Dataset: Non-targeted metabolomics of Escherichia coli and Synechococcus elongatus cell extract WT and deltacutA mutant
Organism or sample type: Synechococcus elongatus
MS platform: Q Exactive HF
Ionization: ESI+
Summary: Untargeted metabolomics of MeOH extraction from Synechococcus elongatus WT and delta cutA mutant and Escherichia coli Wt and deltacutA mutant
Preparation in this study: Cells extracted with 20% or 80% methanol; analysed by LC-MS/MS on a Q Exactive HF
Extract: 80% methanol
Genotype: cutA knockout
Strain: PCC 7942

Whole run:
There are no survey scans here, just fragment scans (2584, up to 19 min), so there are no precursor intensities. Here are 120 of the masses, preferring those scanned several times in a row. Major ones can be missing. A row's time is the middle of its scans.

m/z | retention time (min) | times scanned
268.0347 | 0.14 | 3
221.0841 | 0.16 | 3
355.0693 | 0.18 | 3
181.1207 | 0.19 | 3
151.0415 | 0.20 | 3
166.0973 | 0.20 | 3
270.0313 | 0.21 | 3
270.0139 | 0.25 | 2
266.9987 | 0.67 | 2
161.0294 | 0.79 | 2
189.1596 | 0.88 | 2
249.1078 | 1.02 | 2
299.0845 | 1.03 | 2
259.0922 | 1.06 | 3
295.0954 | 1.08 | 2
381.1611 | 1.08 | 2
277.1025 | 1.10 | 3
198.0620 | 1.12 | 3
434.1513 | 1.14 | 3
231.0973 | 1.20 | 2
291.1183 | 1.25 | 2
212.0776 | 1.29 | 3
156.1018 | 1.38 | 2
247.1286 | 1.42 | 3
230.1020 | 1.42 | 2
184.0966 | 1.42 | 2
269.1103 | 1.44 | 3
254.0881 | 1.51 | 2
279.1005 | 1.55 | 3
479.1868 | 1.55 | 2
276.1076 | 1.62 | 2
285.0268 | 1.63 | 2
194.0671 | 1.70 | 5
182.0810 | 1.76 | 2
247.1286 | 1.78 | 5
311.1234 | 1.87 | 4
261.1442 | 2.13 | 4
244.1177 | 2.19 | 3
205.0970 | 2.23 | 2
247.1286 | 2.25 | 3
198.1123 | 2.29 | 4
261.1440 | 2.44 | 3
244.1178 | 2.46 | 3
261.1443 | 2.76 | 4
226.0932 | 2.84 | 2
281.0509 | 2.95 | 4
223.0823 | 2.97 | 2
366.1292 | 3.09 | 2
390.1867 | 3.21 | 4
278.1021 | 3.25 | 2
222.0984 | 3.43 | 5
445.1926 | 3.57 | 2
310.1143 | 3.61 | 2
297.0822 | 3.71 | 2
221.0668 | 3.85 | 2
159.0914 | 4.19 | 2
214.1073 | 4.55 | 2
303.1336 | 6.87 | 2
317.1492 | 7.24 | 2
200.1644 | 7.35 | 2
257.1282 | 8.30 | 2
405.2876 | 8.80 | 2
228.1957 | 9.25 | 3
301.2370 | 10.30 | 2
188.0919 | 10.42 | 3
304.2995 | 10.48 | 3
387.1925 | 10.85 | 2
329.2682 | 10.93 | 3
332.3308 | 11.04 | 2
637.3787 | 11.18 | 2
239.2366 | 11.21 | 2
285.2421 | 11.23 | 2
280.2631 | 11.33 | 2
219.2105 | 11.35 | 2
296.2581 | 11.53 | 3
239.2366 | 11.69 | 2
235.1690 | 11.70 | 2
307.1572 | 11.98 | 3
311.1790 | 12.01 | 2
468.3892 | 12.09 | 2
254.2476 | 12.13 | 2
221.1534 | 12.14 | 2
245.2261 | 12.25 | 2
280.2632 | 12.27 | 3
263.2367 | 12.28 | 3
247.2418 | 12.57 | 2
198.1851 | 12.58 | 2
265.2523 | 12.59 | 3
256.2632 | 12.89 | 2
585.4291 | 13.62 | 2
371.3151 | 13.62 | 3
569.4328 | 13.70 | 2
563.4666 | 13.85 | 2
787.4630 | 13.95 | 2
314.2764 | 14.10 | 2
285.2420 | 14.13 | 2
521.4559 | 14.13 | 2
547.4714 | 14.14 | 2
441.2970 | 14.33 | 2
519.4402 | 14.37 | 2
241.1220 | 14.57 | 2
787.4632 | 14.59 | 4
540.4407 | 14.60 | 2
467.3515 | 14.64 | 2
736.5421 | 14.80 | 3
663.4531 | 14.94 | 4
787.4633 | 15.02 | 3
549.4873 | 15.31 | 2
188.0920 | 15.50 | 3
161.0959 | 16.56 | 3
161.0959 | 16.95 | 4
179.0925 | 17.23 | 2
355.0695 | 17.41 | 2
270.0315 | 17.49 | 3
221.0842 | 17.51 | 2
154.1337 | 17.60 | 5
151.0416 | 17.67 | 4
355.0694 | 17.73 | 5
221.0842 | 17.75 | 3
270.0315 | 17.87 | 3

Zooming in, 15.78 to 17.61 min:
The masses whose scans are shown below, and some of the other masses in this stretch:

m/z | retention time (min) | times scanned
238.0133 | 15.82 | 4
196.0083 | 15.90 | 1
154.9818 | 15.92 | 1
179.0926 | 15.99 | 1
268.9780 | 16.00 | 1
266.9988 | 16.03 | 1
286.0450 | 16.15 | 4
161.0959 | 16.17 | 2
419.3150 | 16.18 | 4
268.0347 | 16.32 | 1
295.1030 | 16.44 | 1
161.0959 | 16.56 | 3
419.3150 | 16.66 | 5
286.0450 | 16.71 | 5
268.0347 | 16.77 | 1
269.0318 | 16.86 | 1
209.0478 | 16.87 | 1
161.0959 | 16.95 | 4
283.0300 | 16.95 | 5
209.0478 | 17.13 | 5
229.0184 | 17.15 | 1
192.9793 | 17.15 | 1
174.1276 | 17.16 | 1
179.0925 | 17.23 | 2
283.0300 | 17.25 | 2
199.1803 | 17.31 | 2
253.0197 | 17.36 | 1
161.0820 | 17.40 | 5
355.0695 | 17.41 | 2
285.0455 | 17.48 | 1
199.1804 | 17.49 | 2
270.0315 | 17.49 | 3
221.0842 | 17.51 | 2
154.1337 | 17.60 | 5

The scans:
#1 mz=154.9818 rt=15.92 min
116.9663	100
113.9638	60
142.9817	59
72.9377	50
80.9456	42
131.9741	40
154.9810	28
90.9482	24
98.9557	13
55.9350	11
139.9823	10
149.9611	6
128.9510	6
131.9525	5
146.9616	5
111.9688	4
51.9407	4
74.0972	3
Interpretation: Likely inorganic or metal-containing ion. (p = 0.80)

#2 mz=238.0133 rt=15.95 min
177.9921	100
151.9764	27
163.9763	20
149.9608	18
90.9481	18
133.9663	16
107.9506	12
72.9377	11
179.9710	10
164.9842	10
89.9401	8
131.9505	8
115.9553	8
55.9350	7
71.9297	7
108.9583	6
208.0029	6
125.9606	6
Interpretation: Likely inorganic or metal-containing ion. (p = 0.80)

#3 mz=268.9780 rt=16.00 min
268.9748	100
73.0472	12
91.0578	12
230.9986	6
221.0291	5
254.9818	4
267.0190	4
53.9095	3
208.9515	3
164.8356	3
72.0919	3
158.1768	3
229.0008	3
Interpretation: Likely metal adduct ion. A better scan would help confirm this. (p = 0.95)

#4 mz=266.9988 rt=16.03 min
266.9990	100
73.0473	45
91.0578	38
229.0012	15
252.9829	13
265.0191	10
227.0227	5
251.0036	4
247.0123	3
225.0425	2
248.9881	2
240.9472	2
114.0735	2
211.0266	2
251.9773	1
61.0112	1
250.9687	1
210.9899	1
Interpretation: Likely metal adduct ion. (p = 0.59)

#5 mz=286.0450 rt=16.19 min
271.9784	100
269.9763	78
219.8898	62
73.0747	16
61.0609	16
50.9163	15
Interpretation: Likely inorganic or metal-containing ion. (p = 0.80)

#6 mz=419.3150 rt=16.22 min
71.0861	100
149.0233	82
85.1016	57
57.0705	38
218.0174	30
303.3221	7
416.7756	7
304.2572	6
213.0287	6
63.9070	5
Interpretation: Formula candidates: C26H43O4+ 0.85. Top candidate: [M+H]+ of C26H42O4. Assuming C26H43O4+: assigned product ions: 149.0233 C8H5O3+, 85.1016 C6H13+, 71.0861 C5H11+, 57.0705 C4H9+. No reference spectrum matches.

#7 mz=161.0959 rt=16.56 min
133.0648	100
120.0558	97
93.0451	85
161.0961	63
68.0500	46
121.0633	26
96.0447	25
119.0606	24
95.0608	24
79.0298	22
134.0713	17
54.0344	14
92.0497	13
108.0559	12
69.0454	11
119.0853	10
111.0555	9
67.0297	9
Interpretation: Tentative composition C11H13O+.

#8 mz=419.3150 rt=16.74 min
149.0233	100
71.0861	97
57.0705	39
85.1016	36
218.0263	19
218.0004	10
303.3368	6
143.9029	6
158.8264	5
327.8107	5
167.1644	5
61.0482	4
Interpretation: By mass alone: 149.0233 C8H5O3+, 85.1016 C6H13+, 71.0861 C5H11+. Often a marker: 149.0233 (phthalate); isomers are possible. Formula: undetermined. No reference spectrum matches.

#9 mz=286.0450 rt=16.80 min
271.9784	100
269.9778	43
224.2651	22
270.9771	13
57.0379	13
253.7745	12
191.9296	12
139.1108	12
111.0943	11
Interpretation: Likely inorganic or metal-containing ion. A better scan would help confirm this. (p = 0.78)

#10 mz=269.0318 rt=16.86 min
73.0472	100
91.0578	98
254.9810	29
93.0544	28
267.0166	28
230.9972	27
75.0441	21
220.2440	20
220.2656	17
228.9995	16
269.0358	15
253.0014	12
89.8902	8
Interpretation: By mass alone: 93.0544 C3H9O3+, 75.0441 C3H7O2+. Formula: undetermined. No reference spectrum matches.

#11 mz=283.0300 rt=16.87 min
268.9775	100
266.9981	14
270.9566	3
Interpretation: Likely inorganic or metal-containing ion. (p = 0.80)

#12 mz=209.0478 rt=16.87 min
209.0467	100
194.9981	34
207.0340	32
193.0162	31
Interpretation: Likely siloxane background ion. A better scan would help confirm this. (p = 0.93)

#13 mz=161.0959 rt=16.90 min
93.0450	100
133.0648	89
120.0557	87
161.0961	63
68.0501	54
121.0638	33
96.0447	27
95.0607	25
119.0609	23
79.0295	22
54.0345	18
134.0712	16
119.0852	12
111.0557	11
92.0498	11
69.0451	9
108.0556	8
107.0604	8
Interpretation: Tentative composition C11H13O+.

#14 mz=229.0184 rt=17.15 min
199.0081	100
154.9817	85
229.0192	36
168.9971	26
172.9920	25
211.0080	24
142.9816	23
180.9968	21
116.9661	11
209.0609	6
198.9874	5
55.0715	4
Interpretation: Mass differences fit H2O to 211.0080, CH2O to 199.0081, C2H4O2 to 168.9971. Formula: undetermined. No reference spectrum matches.

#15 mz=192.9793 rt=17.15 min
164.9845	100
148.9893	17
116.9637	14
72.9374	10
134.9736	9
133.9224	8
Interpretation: Likely inorganic or metal-containing ion. (p = 0.80)

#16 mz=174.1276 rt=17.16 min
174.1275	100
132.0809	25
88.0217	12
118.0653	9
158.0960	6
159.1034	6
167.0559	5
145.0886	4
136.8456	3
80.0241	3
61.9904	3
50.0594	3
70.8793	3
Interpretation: [M+H]+ of C12H15N, probably 2,2,4-Trimethyl-1,2-dihydroquinoline, CC1=CC(C)(C)Nc2ccccc21. (p = 0.82).
Structure candidates for C12H15N [M+H]+, most likely first: 2,2,4-Trimethyl-1,2-dihydroquinoline, CC1=CC(C)(C)Nc2ccccc21 (0.82); something else (0.18)
Fragment ions: 118.0653 C8H8N+ (loss of C4H8); 132.0809 C9H10N+ (loss of C3H6); 145.0886 C10H11N+•; 158.0960 C11H12N+ (loss of CH4); 174.1275 precursor

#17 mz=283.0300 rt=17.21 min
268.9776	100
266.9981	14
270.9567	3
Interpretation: Likely inorganic or metal-containing ion. (p = 0.80)

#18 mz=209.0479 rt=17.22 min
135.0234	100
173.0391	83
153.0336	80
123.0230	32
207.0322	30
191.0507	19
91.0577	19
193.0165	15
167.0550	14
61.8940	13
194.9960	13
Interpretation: Reads as calcium adduct ion (CaC9H13O3+). (p = 0.54)

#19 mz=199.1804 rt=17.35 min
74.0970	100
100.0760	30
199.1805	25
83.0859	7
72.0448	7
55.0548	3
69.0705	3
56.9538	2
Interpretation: C11H23N2O+; most likely C11H22N2O as [M+H]+. No structure assigned. (p = 0.96). Likely class: Organic carbonic acids and derivatives.
Structure candidates for C11H22N2O [M+H]+, most likely first: 3-cyclohexyl-1,1-diethylurea, CCN(CC)C(=O)NC1CCCCC1 (0.20); something else (0.80)
Fragment ions: 72.0448 C3H6NO+; 74.0970 C4H12N+; 83.0859 C6H11+; 100.0760 C5H10NO+ (loss of C6H13N); 199.1805 precursor

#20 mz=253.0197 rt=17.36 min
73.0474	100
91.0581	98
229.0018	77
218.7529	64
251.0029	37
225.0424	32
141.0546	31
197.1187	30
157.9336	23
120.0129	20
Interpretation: Reads as iron adduct ion (FeC7H17O4S+). (p = 0.92)

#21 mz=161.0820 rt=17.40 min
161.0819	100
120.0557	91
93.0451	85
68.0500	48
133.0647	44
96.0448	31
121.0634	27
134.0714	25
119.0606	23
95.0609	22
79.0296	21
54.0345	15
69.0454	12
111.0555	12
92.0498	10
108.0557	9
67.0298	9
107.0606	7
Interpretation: Ion formula C8H9N4+; adduct and structure open. (p = 1.00).
Fragment ions: 54.0345 C3H4N+; 67.0298 C3H3N2+ (loss of C5H6N2); 68.0500 C4H6N+ (loss of C4H3N3); 69.0454 C3H5N2+ (loss of C5H4N2); 79.0296 C4H3N2+ (loss of C4H6N2); 92.0498 C6H6N+ (loss of C2H3N3); 93.0451 C5H5N2+ (loss of C3H4N2); 95.0609 C5H7N2+ (loss of C3H2N2); 107.0606 C6H7N2+ (loss of C2H2N2); 108.0557 C5H6N3+ (loss of C3H3N); 119.0606 C7H7N2+ (loss of CH2N2); 120.0557 C6H6N3+ (loss of C2H3N); 121.0634 C6H7N3+•; 134.0714 C7H8N3+ (loss of HCN); 161.0819 precursor

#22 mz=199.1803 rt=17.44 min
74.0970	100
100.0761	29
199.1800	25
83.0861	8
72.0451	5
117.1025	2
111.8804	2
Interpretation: C11H23N2O+; most likely C11H22N2O as [M+H]+. No structure assigned. (p = 0.96).
Structure candidates for C11H22N2O [M+H]+, most likely first: 3-cyclohexyl-1,1-diethylurea, CCN(CC)C(=O)NC1CCCCC1 (0.20); something else (0.80)
Fragment ions: 72.0451 C3H6NO+; 74.0970 C4H12N+; 83.0861 C6H11+; 100.0761 C5H10NO+ (loss of C6H13N); 199.1800 precursor

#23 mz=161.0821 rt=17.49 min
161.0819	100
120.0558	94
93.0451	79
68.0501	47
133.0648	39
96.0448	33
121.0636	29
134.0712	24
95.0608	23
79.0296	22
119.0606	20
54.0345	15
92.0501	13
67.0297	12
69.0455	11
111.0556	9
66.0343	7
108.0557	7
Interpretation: Ion formula C8H9N4+; adduct and structure open. (p = 1.00).
Fragment ions: 54.0345 C3H4N+; 66.0343 C4H4N+ (loss of C4H5N3); 67.0297 C3H3N2+ (loss of C5H6N2); 68.0501 C4H6N+ (loss of C4H3N3); 69.0455 C3H5N2+ (loss of C5H4N2); 79.0296 C4H3N2+ (loss of C4H6N2); 92.0501 C6H6N+ (loss of C2H3N3); 93.0451 C5H5N2+ (loss of C3H4N2); 95.0608 C5H7N2+ (loss of C3H2N2); 108.0557 C5H6N3+ (loss of C3H3N); 119.0606 C7H7N2+ (loss of CH2N2); 120.0558 C6H6N3+ (loss of C2H3N); 121.0636 C6H7N3+•; 134.0712 C7H8N3+ (loss of HCN); 161.0819 precursor

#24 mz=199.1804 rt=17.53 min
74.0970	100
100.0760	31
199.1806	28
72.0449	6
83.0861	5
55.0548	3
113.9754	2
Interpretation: C11H23N2O+; most likely C11H22N2O as [M+H]+. No structure assigned. (p = 0.96). Likely class: Organic carbonic acids and derivatives.
Structure candidates for C11H22N2O [M+H]+, most likely first: 3-cyclohexyl-1,1-diethylurea, CCN(CC)C(=O)NC1CCCCC1 (0.20); something else (0.80)
Fragment ions: 72.0449 C3H6NO+; 74.0970 C4H12N+; 83.0861 C6H11+; 100.0760 C5H10NO+ (loss of C6H13N); 199.1806 precursor

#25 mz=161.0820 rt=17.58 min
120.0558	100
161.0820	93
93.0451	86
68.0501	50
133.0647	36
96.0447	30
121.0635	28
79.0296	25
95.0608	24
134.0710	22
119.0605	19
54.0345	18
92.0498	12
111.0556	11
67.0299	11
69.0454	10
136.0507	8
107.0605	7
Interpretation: Ion formula C8H9N4+; adduct and structure open. (p = 1.00).
Fragment ions: 54.0345 C3H4N+; 67.0299 C3H3N2+ (loss of C5H6N2); 68.0501 C4H6N+ (loss of C4H3N3); 69.0454 C3H5N2+ (loss of C5H4N2); 79.0296 C4H3N2+ (loss of C4H6N2); 92.0498 C6H6N+ (loss of C2H3N3); 93.0451 C5H5N2+ (loss of C3H4N2); 95.0608 C5H7N2+ (loss of C3H2N2); 107.0605 C6H7N2+ (loss of C2H2N2); 119.0605 C7H7N2+ (loss of CH2N2); 120.0558 C6H6N3+ (loss of C2H3N); 121.0635 C6H7N3+•; 133.0647 C7H7N3+•; 134.0710 C7H8N3+ (loss of HCN); 161.0820 precursor

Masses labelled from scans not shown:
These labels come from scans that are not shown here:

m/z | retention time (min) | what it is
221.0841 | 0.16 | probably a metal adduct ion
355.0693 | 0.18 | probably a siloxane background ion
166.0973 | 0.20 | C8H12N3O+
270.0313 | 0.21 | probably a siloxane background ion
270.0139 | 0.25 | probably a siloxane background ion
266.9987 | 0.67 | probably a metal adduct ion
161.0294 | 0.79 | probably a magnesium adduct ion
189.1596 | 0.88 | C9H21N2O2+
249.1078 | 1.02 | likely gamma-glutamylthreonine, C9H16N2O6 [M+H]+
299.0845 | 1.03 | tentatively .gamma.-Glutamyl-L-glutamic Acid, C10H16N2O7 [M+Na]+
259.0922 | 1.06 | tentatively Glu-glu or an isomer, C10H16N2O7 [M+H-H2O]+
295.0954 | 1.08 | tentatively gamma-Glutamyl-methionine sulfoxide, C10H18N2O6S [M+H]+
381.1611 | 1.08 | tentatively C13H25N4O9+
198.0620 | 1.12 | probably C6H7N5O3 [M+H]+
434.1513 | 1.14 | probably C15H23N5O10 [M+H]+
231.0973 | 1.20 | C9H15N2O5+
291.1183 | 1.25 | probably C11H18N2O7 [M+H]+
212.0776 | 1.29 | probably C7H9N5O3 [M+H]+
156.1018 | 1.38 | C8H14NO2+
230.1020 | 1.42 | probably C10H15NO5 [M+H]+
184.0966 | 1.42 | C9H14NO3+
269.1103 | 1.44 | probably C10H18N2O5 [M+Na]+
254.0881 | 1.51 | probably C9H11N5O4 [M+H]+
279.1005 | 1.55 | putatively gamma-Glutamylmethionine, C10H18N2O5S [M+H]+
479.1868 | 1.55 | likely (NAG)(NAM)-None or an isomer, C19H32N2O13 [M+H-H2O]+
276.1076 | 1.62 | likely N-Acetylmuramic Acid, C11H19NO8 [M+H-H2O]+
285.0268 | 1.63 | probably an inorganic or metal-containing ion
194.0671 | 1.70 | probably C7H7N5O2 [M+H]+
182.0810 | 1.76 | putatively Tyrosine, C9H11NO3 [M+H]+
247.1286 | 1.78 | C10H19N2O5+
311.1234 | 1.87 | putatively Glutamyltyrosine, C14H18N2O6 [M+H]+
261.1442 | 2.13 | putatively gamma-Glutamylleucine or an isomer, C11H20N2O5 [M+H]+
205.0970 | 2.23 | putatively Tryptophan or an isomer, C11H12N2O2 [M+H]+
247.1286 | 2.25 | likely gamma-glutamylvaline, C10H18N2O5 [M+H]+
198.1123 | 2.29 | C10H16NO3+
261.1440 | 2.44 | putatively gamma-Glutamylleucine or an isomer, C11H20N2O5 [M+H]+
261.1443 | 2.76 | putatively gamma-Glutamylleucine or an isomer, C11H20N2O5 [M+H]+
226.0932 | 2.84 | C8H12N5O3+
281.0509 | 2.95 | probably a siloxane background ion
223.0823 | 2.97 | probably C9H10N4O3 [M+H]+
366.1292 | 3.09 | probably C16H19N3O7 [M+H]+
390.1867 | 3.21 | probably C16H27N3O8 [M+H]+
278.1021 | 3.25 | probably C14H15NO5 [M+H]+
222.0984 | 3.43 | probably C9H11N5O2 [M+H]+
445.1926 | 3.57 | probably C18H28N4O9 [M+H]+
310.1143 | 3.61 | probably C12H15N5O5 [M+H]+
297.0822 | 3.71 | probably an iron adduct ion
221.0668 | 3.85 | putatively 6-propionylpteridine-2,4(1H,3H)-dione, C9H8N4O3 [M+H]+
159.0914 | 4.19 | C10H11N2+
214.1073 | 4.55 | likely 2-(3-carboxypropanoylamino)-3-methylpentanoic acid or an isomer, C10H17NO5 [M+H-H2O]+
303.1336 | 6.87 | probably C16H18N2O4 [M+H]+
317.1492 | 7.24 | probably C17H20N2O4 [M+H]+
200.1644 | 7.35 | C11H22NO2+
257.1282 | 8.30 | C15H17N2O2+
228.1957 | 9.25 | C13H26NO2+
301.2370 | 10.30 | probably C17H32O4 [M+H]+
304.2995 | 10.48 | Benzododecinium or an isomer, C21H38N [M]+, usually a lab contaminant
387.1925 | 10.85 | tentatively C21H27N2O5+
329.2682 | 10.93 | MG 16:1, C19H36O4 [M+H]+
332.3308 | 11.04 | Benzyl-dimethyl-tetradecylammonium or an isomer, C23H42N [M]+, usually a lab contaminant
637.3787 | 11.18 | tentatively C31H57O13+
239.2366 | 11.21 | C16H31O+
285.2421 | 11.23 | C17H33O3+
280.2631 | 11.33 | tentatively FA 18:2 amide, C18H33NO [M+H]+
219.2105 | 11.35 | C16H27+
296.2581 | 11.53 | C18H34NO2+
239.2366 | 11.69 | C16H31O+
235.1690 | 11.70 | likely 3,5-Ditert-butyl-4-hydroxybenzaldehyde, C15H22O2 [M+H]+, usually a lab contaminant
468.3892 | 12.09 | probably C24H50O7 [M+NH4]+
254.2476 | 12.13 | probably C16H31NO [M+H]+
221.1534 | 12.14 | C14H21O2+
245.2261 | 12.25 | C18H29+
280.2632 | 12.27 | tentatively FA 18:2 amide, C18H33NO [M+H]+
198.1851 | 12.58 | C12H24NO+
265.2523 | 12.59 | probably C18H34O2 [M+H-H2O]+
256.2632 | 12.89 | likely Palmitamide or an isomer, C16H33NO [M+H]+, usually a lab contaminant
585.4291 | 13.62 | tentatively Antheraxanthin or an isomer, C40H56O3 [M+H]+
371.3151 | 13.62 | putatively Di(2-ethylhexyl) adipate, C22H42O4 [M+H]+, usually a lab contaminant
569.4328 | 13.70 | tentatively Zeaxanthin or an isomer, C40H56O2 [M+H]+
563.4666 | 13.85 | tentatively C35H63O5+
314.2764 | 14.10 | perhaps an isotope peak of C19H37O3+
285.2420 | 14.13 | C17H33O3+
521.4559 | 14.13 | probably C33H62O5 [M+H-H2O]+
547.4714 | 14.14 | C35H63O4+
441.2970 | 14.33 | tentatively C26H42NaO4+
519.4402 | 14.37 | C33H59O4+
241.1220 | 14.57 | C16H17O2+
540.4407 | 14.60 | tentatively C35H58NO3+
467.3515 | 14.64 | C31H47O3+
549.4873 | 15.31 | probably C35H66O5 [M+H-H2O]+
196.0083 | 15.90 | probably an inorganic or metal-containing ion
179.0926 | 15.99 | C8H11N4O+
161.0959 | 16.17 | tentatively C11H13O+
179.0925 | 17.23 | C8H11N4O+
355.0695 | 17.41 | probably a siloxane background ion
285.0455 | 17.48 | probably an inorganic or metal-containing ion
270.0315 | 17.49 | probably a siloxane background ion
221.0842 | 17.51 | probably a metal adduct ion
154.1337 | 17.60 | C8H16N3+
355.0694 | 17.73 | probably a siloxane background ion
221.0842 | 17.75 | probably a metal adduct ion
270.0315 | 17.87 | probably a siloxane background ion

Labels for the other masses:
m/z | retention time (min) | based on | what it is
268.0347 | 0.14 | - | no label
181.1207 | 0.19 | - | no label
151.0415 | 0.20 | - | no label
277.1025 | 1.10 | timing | probably [M+H]+ of the molecule that gives 299.0845 (tentatively .gamma.-Glutamyl-L-glutamic Acid)
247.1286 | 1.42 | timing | probably [M+NH4]+ of the molecule that gives 230.1020 (C10H15NO5)
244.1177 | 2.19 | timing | probably [M+H-NH3]+ of the molecule that gives 261.1442 (putatively gamma-Glutamylleucine or an isomer)
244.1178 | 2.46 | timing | probably [M+H-NH3]+ of the molecule that gives 261.1440 (putatively gamma-Glutamylleucine or an isomer)
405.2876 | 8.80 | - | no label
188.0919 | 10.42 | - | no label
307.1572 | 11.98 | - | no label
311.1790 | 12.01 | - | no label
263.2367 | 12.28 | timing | probably [M+H-NH3]+ of the molecule that gives 280.2632 (tentatively FA 18:2 amide)
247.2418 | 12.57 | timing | probably [M+H-2H2O]+ of the molecule that gives 265.2523 (C18H34O2)
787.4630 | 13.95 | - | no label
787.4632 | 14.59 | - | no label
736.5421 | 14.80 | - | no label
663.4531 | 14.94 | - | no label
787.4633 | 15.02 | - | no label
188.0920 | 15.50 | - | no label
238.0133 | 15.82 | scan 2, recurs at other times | probably an inorganic or metal-containing ion (perhaps background, or a peak's tail)
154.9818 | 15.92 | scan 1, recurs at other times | probably an inorganic or metal-containing ion (perhaps background, or a peak's tail)
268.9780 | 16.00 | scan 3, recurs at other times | probably a metal adduct ion (perhaps background, or a peak's tail)
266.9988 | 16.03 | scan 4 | probably a metal adduct ion
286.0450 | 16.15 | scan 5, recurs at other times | probably an inorganic or metal-containing ion (perhaps background, or a peak's tail)
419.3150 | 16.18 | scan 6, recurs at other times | no label (perhaps background, or a peak's tail)
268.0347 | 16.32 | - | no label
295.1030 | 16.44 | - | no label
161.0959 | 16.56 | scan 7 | tentatively C11H13O+
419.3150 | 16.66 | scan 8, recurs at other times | no label (perhaps background, or a peak's tail)
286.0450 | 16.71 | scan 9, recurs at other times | probably an inorganic or metal-containing ion (perhaps background, or a peak's tail)
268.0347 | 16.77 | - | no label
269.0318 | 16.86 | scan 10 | no label
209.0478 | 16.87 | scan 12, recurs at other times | probably a siloxane background ion (perhaps background, or a peak's tail)
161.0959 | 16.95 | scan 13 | tentatively C11H13O+
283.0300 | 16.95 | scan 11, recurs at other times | probably an inorganic or metal-containing ion (perhaps background, or a peak's tail)
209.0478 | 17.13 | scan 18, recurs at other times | probably a calcium adduct ion (perhaps background, or a peak's tail)
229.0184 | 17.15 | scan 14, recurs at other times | no label (perhaps background, or a peak's tail)
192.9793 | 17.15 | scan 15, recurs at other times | probably an inorganic or metal-containing ion (perhaps background, or a peak's tail)
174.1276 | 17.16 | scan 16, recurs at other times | likely 2,2,4-Trimethyl-1,2-dihydroquinoline, C12H15N [M+H]+, usually a lab contaminant (perhaps background, or a peak's tail)
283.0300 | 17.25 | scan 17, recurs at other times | probably an inorganic or metal-containing ion (perhaps background, or a peak's tail)
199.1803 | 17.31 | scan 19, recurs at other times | probably C11H22N2O [M+H]+ (perhaps background, or a peak's tail)
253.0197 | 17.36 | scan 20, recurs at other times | probably an iron adduct ion (perhaps background, or a peak's tail)
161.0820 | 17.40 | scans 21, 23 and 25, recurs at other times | C8H9N4+ (perhaps background, or a peak's tail)
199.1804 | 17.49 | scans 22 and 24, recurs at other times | probably C11H22N2O [M+H]+ (perhaps background, or a peak's tail)
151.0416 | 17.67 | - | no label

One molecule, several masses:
- At 1.03 min, 2 masses probably come from one molecule, tentatively .gamma.-Glutamyl-L-glutamic Acid (C10H16N2O7): 299.0845 [M+Na]+ and 277.1025 [M+H]+.
- At 1.42 min, 2 masses probably come from one molecule, C10H15NO5: 230.1020 [M+H]+ and 247.1286 [M+NH4]+.
- At 2.13 min, 2 masses probably come from one molecule, putatively gamma-Glutamylleucine or an isomer (C11H20N2O5): 261.1442 [M+H]+ and 244.1177 [M+H-NH3]+.
- At 2.44 min, 2 masses probably come from one molecule, putatively gamma-Glutamylleucine or an isomer (C11H20N2O5): 261.1440 [M+H]+ and 244.1178 [M+H-NH3]+.
- At 12.27 min, 2 masses probably come from one molecule, tentatively FA 18:2 amide (C18H33NO): 280.2632 [M+H]+ and 263.2367 [M+H-NH3]+.
- At 12.59 min, 2 masses probably come from one molecule, C18H34O2: 265.2523 [M+H-H2O]+ and 247.2418 [M+H-2H2O]+.